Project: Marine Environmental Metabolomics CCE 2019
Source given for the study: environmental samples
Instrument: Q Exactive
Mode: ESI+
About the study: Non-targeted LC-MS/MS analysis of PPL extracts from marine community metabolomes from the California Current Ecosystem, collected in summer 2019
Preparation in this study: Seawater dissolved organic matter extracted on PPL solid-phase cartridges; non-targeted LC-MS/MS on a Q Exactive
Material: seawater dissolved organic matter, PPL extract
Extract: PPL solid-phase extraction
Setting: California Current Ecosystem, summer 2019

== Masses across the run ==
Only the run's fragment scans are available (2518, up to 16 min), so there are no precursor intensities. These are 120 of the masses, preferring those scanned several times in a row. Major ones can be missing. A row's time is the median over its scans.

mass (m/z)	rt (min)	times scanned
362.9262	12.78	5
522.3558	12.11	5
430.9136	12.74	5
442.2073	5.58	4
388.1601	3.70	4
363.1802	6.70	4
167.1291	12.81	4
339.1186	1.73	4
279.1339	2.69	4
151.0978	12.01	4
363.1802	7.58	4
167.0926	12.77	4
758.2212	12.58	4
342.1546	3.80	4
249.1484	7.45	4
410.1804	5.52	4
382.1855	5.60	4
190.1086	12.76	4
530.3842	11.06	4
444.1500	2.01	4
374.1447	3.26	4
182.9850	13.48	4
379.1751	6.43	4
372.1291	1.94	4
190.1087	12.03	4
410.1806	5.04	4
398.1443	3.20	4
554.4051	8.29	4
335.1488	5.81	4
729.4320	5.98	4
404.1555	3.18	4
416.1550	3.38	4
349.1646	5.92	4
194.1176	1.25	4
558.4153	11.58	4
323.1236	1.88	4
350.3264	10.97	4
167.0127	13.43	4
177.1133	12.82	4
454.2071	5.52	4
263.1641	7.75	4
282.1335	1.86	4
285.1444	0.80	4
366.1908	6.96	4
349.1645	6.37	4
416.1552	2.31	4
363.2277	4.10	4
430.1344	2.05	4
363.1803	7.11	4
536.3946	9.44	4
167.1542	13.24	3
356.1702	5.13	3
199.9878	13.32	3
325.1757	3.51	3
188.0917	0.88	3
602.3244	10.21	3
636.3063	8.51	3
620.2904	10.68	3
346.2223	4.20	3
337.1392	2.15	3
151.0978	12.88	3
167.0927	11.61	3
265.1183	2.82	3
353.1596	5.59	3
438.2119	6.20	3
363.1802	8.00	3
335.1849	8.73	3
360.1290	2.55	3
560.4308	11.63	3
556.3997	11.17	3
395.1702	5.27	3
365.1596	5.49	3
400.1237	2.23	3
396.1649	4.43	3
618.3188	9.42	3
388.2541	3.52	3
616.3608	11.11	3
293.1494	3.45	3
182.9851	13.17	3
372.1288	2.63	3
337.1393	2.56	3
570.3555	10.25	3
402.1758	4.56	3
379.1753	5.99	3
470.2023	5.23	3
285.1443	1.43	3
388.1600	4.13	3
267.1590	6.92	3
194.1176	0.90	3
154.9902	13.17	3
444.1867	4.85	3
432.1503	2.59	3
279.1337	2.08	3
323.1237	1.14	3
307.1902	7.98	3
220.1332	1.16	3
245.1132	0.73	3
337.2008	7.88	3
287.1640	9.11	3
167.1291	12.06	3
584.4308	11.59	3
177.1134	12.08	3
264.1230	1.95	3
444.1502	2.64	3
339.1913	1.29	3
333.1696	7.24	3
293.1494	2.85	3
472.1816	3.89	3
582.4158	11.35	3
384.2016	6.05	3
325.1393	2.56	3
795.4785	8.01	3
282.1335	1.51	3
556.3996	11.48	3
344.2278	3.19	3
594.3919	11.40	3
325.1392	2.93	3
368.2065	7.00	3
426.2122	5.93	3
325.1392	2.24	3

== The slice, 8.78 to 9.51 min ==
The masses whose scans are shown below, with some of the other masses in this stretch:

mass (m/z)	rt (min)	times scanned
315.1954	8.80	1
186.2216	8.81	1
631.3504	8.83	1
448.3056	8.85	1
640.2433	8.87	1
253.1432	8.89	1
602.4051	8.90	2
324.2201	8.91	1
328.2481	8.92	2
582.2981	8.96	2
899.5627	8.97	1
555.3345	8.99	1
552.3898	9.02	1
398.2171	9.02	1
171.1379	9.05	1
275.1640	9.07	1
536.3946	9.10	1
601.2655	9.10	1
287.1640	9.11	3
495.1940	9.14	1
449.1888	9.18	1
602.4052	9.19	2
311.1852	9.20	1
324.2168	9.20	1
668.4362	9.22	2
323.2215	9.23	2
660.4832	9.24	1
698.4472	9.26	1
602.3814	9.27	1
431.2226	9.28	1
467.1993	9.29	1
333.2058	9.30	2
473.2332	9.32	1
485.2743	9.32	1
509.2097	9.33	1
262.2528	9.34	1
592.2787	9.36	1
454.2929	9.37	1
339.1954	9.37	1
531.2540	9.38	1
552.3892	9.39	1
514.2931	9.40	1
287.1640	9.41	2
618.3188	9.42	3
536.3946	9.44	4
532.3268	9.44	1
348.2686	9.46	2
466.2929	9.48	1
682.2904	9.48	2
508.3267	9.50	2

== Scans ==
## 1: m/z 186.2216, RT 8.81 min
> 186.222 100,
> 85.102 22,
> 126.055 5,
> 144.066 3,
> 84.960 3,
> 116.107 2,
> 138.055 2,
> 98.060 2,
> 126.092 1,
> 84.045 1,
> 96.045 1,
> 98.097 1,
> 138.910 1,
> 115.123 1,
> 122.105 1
Ion formula C12H28N+; adduct and structure open. Likely class: Organonitrogen compounds.
Peaks:
186.222: C12H28N+ (precursor)
85.102: C6H13+

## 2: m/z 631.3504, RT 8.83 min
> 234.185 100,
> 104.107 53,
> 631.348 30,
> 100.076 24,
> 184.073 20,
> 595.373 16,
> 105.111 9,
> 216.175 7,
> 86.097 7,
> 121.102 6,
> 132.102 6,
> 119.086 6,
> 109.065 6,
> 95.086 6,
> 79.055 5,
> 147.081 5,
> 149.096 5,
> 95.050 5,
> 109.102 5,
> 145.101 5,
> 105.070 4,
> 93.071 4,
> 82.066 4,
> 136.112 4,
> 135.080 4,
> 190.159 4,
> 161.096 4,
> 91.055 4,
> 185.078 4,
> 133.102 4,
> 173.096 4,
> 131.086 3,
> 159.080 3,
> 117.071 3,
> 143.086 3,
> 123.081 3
Low-mass fragments fit 149.096 C10H13O+, 132.102 C6H14NO2+, 121.102 C9H13+, 119.086 C9H11+, 109.065 C7H9O+, 104.107 C5H14NO+, 100.076 C5H10NO+, 95.086 C7H11+, 95.050 C6H7O+, 79.055 C6H7+. Often a marker: 104.107 (choline); isomers are possible.

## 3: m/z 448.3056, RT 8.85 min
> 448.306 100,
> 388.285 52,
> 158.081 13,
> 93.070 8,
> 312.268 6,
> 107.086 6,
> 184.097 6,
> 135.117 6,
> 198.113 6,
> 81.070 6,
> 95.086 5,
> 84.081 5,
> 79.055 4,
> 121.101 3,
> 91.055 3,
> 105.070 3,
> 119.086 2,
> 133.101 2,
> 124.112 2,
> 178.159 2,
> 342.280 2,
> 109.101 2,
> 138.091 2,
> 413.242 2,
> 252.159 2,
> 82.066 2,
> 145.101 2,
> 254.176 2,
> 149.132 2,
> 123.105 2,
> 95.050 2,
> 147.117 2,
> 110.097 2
Ion formula C26H42NO5+; adduct and structure open.
Peaks:
448.306: C26H42NO5+ (precursor)
388.285: C24H38NO3+ (loss of C2H4O2)
198.113: C10H16NO3+
184.097: C9H14NO3+
178.159: C12H20N+
158.081: C7H12NO3+
135.117: C10H15+
124.112: C8H14N+
121.101: C9H13+
119.086: C9H11+
107.086: C8H11+
105.070: C8H9+
95.086: C7H11+
93.070: C7H9+
91.055: C7H7+
84.081: C5H10N+
81.070: C6H9+
79.055: C6H7+

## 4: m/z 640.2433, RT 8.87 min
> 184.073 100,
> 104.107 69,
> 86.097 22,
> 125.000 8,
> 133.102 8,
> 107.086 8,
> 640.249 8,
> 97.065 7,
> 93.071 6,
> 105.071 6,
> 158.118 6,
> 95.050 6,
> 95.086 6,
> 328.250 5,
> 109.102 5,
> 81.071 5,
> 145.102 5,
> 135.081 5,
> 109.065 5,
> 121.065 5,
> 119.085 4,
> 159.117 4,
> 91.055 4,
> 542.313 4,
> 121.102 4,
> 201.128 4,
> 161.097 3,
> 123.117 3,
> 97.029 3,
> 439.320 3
Low-mass fragments fit 158.118 C8H16NO2+, 135.081 C9H11O+, 109.102 C8H13+, 107.086 C8H11+, 105.071 C8H9+, 104.107 C5H14NO+, 97.065 C6H9O+, 95.086 C7H11+, 95.050 C6H7O+, 93.071 C7H9+, 86.097 C5H12N+. Often a marker: 104.107 (choline); isomers are possible.

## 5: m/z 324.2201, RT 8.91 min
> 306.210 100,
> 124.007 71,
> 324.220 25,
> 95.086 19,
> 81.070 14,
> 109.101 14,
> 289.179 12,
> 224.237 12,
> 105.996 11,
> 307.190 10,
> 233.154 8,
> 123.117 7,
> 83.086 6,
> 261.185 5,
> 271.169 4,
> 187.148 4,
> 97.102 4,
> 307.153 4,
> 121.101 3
Ion C15H34NO4S+, likely [M+H]+ of C15H33NO4S; structure open. Likely class: Organic sulfonic acids and derivatives.
Possible structures for C15H33NO4S [M+H]+ (probability):
13% CCCCCCCCCCCCC(O)C(N)CS(=O)(=O)O (in silico)
3% CC(C)CCCCCCCCCC(O)C(N)CS(=O)(=O)O (in silico)
84% something else
Peaks:
324.220: C15H34NO4S+ (precursor)
306.210: C15H32NO3S+ (loss of H2O)
224.237: C15H30N+
187.148: C14H19+
124.007: C2H6NO3S+
123.117: C9H15+
109.101: C8H13+
105.996: C2H4NO2S+
95.086: C7H11+
83.086: C6H11+
81.070: C6H9+

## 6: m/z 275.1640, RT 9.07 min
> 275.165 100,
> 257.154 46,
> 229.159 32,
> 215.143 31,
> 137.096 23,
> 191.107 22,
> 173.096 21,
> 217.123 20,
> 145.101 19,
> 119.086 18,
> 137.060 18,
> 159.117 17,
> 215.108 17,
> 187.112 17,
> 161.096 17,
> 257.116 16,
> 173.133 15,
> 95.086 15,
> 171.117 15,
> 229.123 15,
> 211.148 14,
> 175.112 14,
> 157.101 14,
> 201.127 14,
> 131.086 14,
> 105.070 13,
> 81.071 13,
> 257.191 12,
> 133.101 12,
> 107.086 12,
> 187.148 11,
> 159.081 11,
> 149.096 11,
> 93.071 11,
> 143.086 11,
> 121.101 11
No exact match. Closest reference: Dihydroartemisinin, CC1CCC2C(C)C(O)OC3OC4(C)CCC1C32OO4 ([M+H-2H2O]+ 249.1485), shifted by +26.0157 (+C2H2). That gives C17H23O3+. The formula is firmer than the structure.
Peaks:
275.165: C17H23O3+ (precursor)
257.154: C17H21O2+ (loss of H2O)
229.159: C16H21O+ (loss of CH2O2)
217.123: C14H17O2+ (loss of C3H6O)
215.143: C15H19O+ (loss of C2H4O2)
211.148: C16H19+ (loss of CH2O2 + H2O)
201.127: C14H17O+ (loss of C3H6O2)
191.107: C12H15O2+ (loss of C5H8O)
187.112: C13H15O+ (loss of C4H8O2)
175.112: C12H15O+
173.133: C13H17+
173.096: C12H13O+
171.117: C13H15+
161.096: C11H13O+
159.081: C11H11O+
157.101: C12H13+
149.096: C10H13O+
143.086: C11H11+
137.060: C8H9O2+
131.086: C10H11+
121.101: C9H13+
119.086: C9H11+
107.086: C8H11+
105.070: C8H9+
95.086: C7H11+
93.071: C7H9+
81.071: C6H9+

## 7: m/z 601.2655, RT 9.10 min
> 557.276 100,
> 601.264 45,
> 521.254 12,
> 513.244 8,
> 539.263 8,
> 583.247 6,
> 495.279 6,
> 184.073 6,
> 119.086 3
Tentative composition C33H37N4O7+.
Peaks:
601.264: C33H37N4O7+ (precursor)
557.276: C32H37N4O5+ (loss of CO2)

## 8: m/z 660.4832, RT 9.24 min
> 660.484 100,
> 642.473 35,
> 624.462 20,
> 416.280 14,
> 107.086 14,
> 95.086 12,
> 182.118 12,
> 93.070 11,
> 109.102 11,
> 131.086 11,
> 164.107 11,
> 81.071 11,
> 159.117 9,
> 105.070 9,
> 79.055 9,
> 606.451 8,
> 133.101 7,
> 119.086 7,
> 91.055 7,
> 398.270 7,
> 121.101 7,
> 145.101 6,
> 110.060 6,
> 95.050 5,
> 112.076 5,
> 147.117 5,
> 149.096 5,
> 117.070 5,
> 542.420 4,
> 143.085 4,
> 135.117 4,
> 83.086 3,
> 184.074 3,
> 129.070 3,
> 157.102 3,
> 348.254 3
Tentative composition C39H66NO7+.
Peaks:
660.484: C39H66NO7+ (precursor)
606.451: C36H62O7+•
416.280: C25H38NO4+
398.270: C25H36NO3+
348.254: C21H34NO3+
182.118: C10H16NO2+
164.107: C10H14NO+
157.102: C12H13+
149.096: C10H13O+
147.117: C11H15+
143.085: C11H11+
135.117: C10H15+
131.086: C10H11+
129.070: C10H9+
121.101: C9H13+
119.086: C9H11+
117.070: C9H9+
112.076: C6H10NO+
110.060: C6H8NO+
109.102: C8H13+
107.086: C8H11+
105.070: C8H9+
95.086: C7H11+
95.050: C6H7O+
93.070: C7H9+
91.055: C7H7+
83.086: C6H11+
81.071: C6H9+
79.055: C6H7+

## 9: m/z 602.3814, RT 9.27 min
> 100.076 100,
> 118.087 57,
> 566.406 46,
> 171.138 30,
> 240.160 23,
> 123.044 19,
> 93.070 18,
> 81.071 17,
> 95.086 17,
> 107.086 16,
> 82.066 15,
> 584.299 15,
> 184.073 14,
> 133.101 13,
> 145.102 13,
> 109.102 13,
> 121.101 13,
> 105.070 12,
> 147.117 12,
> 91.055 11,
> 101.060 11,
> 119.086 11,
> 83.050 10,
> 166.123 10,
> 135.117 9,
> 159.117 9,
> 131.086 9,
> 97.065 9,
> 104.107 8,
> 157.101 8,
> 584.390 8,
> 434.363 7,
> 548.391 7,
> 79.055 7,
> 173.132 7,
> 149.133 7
Precursor loses HCl to 566.406. Low-mass fragments fit 171.138 C10H19O2+, 166.123 C10H16NO+, 157.101 C12H13+, 149.133 C11H17+, 147.117 C11H15+, 135.117 C10H15+, 131.086 C10H11+, 123.044 C7H7O2+, 121.101 C9H13+, 119.086 C9H11+, 118.087 C5H12NO2+, 109.102 C8H13+, 107.086 C8H11+, 105.070 C8H9+, 104.107 C5H14NO+, 101.060 C5H9O2+, 100.076 C5H10NO+, 97.065 C6H9O+, 95.086 C7H11+, 93.070 C7H9+, 91.055 C7H7+, 83.050 C5H7O+, 82.066 C5H8N+, 81.071 C6H9+, 79.055 C6H7+.

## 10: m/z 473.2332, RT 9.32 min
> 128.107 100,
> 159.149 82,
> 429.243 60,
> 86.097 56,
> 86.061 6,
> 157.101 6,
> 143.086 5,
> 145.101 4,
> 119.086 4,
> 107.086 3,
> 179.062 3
Low-mass fragments fit 159.149 C8H19N2O+, 157.101 C12H13+, 143.086 C11H11+, 128.107 C7H14NO+, 86.097 C5H12N+, 86.061 C4H8NO+. Often a marker: 86.097 (leucine or isoleucine immonium); isomers are possible.

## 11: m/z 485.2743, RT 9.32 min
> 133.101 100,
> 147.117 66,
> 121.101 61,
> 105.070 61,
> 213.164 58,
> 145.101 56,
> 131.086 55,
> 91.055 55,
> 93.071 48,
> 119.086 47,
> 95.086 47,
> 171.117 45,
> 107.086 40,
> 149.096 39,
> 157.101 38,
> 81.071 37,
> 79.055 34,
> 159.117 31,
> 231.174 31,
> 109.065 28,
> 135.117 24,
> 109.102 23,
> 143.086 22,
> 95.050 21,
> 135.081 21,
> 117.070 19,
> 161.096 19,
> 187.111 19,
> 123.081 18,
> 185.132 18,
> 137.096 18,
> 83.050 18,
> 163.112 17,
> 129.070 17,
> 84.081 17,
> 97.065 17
Low-mass fragments fit 163.112 C11H15O+, 157.101 C12H13+, 149.096 C10H13O+, 147.117 C11H15+, 143.086 C11H11+, 137.096 C9H13O+, 135.117 C10H15+, 135.081 C9H11O+, 131.086 C10H11+, 129.070 C10H9+, 123.081 C8H11O+, 121.101 C9H13+, 119.086 C9H11+, 117.070 C9H9+, 109.102 C8H13+, 109.065 C7H9O+, 107.086 C8H11+, 105.070 C8H9+, 97.065 C6H9O+, 95.086 C7H11+, 95.050 C6H7O+, 93.071 C7H9+, 91.055 C7H7+, 84.081 C5H10N+, 83.050 C5H7O+, 81.071 C6H9+, 79.055 C6H7+. Often a marker: 91.055 (benzyl or tropylium), 84.081 (lysine or pipecolate immonium); isomers are possible.

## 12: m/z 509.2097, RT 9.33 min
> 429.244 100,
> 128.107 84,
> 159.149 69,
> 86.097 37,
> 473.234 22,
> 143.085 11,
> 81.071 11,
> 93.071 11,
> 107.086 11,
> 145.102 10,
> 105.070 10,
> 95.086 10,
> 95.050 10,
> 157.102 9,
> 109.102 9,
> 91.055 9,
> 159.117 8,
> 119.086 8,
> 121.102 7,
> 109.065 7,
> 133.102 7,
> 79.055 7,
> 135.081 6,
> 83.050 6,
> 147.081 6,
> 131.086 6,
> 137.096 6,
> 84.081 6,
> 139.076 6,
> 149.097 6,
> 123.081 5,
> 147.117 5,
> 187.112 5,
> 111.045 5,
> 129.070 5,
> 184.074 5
Precursor loses HCl to 473.234, HPO3 to 429.244. Low-mass fragments fit 159.149 C8H19N2O+, 157.102 C12H13+, 149.097 C10H13O+, 147.117 C11H15+, 143.085 C11H11+, 137.096 C9H13O+, 135.081 C9H11O+, 131.086 C10H11+, 129.070 C10H9+, 128.107 C7H14NO+, 123.081 C8H11O+, 121.102 C9H13+, 119.086 C9H11+, 111.045 C6H7O2+, 109.102 C8H13+, 109.065 C7H9O+, 107.086 C8H11+, 105.070 C8H9+, 95.086 C7H11+, 95.050 C6H7O+, 93.071 C7H9+, 91.055 C7H7+, 86.097 C5H12N+, 84.081 C5H10N+, 83.050 C5H7O+, 81.071 C6H9+.

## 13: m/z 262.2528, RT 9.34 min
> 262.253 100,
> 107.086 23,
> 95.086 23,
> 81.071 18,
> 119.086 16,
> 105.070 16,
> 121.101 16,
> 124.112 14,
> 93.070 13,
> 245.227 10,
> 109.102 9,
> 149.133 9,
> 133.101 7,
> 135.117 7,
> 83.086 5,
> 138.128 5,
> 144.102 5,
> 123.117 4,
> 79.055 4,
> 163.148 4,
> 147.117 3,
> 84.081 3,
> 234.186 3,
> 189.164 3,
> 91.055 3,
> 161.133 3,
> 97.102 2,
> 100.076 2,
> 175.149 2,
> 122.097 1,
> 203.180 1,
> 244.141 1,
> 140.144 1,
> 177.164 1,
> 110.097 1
Ion formula C18H32N+; adduct and structure open.
Peaks:
262.253: C18H32N+ (precursor)
245.227: C18H29+ (loss of NH3)
203.180: C15H23+ (loss of C3H9N)
189.164: C14H21+ (loss of C4H11N)
175.149: C13H19+ (loss of C5H13N)
163.148: C12H19+ (loss of C6H13N)
161.133: C12H17+
149.133: C11H17+
147.117: C11H15+
138.128: C9H16N+
135.117: C10H15+
124.112: C8H14N+
123.117: C9H15+
122.097: C8H12N+
121.101: C9H13+
119.086: C9H11+
109.102: C8H13+
107.086: C8H11+
105.070: C8H9+
97.102: C7H13+
95.086: C7H11+
93.070: C7H9+
91.055: C7H7+
84.081: C5H10N+
83.086: C6H11+
81.071: C6H9+
79.055: C6H7+

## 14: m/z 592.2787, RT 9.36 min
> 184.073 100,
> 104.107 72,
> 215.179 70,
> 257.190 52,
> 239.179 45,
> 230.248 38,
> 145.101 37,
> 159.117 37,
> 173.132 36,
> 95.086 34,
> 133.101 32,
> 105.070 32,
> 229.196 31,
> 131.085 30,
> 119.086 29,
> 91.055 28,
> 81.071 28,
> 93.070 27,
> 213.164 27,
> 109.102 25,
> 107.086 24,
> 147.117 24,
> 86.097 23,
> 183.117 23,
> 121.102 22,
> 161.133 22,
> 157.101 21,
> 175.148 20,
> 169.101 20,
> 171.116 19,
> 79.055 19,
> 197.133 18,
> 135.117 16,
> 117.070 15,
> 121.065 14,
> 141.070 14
Low-mass fragments fit 161.133 C12H17+, 147.117 C11H15+, 141.070 C11H9+, 135.117 C10H15+, 121.102 C9H13+, 121.065 C8H9O+, 119.086 C9H11+, 117.070 C9H9+, 109.102 C8H13+, 107.086 C8H11+, 105.070 C8H9+, 104.107 C5H14NO+, 95.086 C7H11+, 93.070 C7H9+, 91.055 C7H7+, 86.097 C5H12N+, 81.071 C6H9+, 79.055 C6H7+. Often a marker: 104.107 (choline), 91.055 (benzyl or tropylium); isomers are possible.

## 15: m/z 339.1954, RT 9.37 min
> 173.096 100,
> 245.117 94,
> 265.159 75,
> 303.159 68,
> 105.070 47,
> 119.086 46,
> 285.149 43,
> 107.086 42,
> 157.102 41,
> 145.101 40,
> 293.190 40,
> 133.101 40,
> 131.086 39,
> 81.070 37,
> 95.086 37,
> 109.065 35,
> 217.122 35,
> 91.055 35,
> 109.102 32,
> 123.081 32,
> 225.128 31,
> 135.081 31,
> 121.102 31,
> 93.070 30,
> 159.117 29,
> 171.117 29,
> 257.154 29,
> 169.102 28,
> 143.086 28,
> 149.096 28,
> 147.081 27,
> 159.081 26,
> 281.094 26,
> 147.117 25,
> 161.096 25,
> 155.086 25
Precursor loses CH2O2 to 293.190. Low-mass fragments fit 173.096 C12H13O+, 169.102 C13H13+, 159.081 C11H11O+, 157.102 C12H13+, 155.086 C12H11+, 149.096 C10H13O+, 147.117 C11H15+, 143.086 C11H11+, 135.081 C9H11O+, 131.086 C10H11+, 123.081 C8H11O+, 121.102 C9H13+, 119.086 C9H11+, 109.102 C8H13+, 109.065 C7H9O+, 107.086 C8H11+, 105.070 C8H9+, 95.086 C7H11+, 93.070 C7H9+, 91.055 C7H7+, 81.070 C6H9+. Often a marker: 91.055 (benzyl or tropylium); isomers are possible.

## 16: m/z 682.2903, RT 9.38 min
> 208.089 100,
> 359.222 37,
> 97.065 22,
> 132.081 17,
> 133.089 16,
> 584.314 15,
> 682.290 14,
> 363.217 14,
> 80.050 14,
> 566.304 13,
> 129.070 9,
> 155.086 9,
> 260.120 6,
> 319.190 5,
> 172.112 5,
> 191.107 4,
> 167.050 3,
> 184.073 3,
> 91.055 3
Precursor loses H3PO4 to 584.314. Low-mass fragments fit 155.086 C12H11+, 132.081 C9H10N+, 129.070 C10H9+, 97.065 C6H9O+, 80.050 C5H6N+.

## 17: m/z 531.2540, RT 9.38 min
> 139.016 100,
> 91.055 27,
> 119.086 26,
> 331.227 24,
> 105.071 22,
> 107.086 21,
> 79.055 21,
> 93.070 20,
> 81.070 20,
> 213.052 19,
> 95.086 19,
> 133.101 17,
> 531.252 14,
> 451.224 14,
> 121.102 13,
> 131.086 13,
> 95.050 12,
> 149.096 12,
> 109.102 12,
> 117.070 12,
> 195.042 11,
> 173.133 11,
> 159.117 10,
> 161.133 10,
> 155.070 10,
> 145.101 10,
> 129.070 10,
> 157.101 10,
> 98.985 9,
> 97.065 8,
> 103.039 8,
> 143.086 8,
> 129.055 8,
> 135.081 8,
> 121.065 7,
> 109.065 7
Low-mass fragments fit 173.133 C13H17+, 161.133 C12H17+, 157.101 C12H13+, 155.070 C8H11O3+, 149.096 C10H13O+, 143.086 C11H11+, 135.081 C9H11O+, 131.086 C10H11+, 129.070 C10H9+, 129.055 C6H9O3+, 121.102 C9H13+, 121.065 C8H9O+, 119.086 C9H11+, 117.070 C9H9+, 109.102 C8H13+, 109.065 C7H9O+, 107.086 C8H11+, 105.071 C8H9+, 103.039 C4H7O3+, 97.065 C6H9O+, 95.086 C7H11+, 95.050 C6H7O+, 93.070 C7H9+, 91.055 C7H7+, 81.070 C6H9+, 79.055 C6H7+. Often a marker: 91.055 (benzyl or tropylium); isomers are possible. Candidate ion formulas, none certain: C26H44O7PS+, score 0.11.

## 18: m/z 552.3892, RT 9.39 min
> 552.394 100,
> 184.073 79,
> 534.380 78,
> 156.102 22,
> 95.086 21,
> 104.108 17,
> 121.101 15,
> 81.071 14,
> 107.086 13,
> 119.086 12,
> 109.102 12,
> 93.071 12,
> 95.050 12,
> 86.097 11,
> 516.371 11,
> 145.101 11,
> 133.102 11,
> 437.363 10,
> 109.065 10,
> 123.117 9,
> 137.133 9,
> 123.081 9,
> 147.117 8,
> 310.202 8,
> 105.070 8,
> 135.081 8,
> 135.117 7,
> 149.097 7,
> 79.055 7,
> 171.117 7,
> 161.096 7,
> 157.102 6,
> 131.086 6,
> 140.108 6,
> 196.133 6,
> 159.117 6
Precursor loses H2O to 534.380. Low-mass fragments fit 171.117 C13H15+, 157.102 C12H13+, 156.102 C8H14NO2+, 149.097 C10H13O+, 147.117 C11H15+, 140.108 C8H14NO+, 137.133 C10H17+, 135.117 C10H15+, 135.081 C9H11O+, 131.086 C10H11+, 123.117 C9H15+, 123.081 C8H11O+, 121.101 C9H13+, 119.086 C9H11+, 109.102 C8H13+, 109.065 C7H9O+, 107.086 C8H11+, 105.070 C8H9+, 104.108 C5H14NO+, 95.086 C7H11+, 95.050 C6H7O+, 93.071 C7H9+, 86.097 C5H12N+, 81.071 C6H9+. Often a marker: 104.108 (choline); isomers are possible.

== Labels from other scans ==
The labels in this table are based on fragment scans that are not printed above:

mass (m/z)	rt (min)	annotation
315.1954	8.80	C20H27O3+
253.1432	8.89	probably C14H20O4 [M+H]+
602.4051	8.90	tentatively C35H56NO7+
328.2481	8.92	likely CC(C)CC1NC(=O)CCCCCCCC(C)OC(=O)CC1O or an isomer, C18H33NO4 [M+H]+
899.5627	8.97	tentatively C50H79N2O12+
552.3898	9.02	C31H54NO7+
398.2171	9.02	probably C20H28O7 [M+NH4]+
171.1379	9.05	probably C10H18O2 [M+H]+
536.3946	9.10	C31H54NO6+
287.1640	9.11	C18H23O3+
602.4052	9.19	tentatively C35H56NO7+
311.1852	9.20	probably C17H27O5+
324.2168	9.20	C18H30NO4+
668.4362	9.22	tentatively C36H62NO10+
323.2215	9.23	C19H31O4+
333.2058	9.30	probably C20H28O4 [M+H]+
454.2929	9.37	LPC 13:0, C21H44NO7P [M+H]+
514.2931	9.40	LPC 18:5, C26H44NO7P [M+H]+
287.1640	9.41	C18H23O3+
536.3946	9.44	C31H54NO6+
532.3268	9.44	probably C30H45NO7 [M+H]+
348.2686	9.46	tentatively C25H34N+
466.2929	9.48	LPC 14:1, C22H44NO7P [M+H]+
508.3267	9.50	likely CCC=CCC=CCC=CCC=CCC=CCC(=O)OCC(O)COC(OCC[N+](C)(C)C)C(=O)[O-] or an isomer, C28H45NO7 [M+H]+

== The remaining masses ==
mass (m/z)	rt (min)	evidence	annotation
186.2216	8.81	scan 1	C12H28N+
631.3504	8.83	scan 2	not assigned
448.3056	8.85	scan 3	C26H42NO5+
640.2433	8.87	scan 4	not assigned
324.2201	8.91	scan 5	probably C15H33NO4S [M+H]+
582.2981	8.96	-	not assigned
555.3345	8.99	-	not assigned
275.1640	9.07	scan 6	C17H23O3+
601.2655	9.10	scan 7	tentatively C33H37N4O7+
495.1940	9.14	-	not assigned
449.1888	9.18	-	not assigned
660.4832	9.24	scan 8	tentatively C39H66NO7+
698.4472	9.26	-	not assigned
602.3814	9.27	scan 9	not assigned
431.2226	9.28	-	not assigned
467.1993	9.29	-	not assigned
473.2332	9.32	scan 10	not assigned
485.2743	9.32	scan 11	not assigned
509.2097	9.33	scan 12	not assigned
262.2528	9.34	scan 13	C18H32N+
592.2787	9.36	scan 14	not assigned
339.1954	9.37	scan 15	not assigned
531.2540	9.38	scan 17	not assigned
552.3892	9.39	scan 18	not assigned
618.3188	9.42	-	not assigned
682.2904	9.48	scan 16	not assigned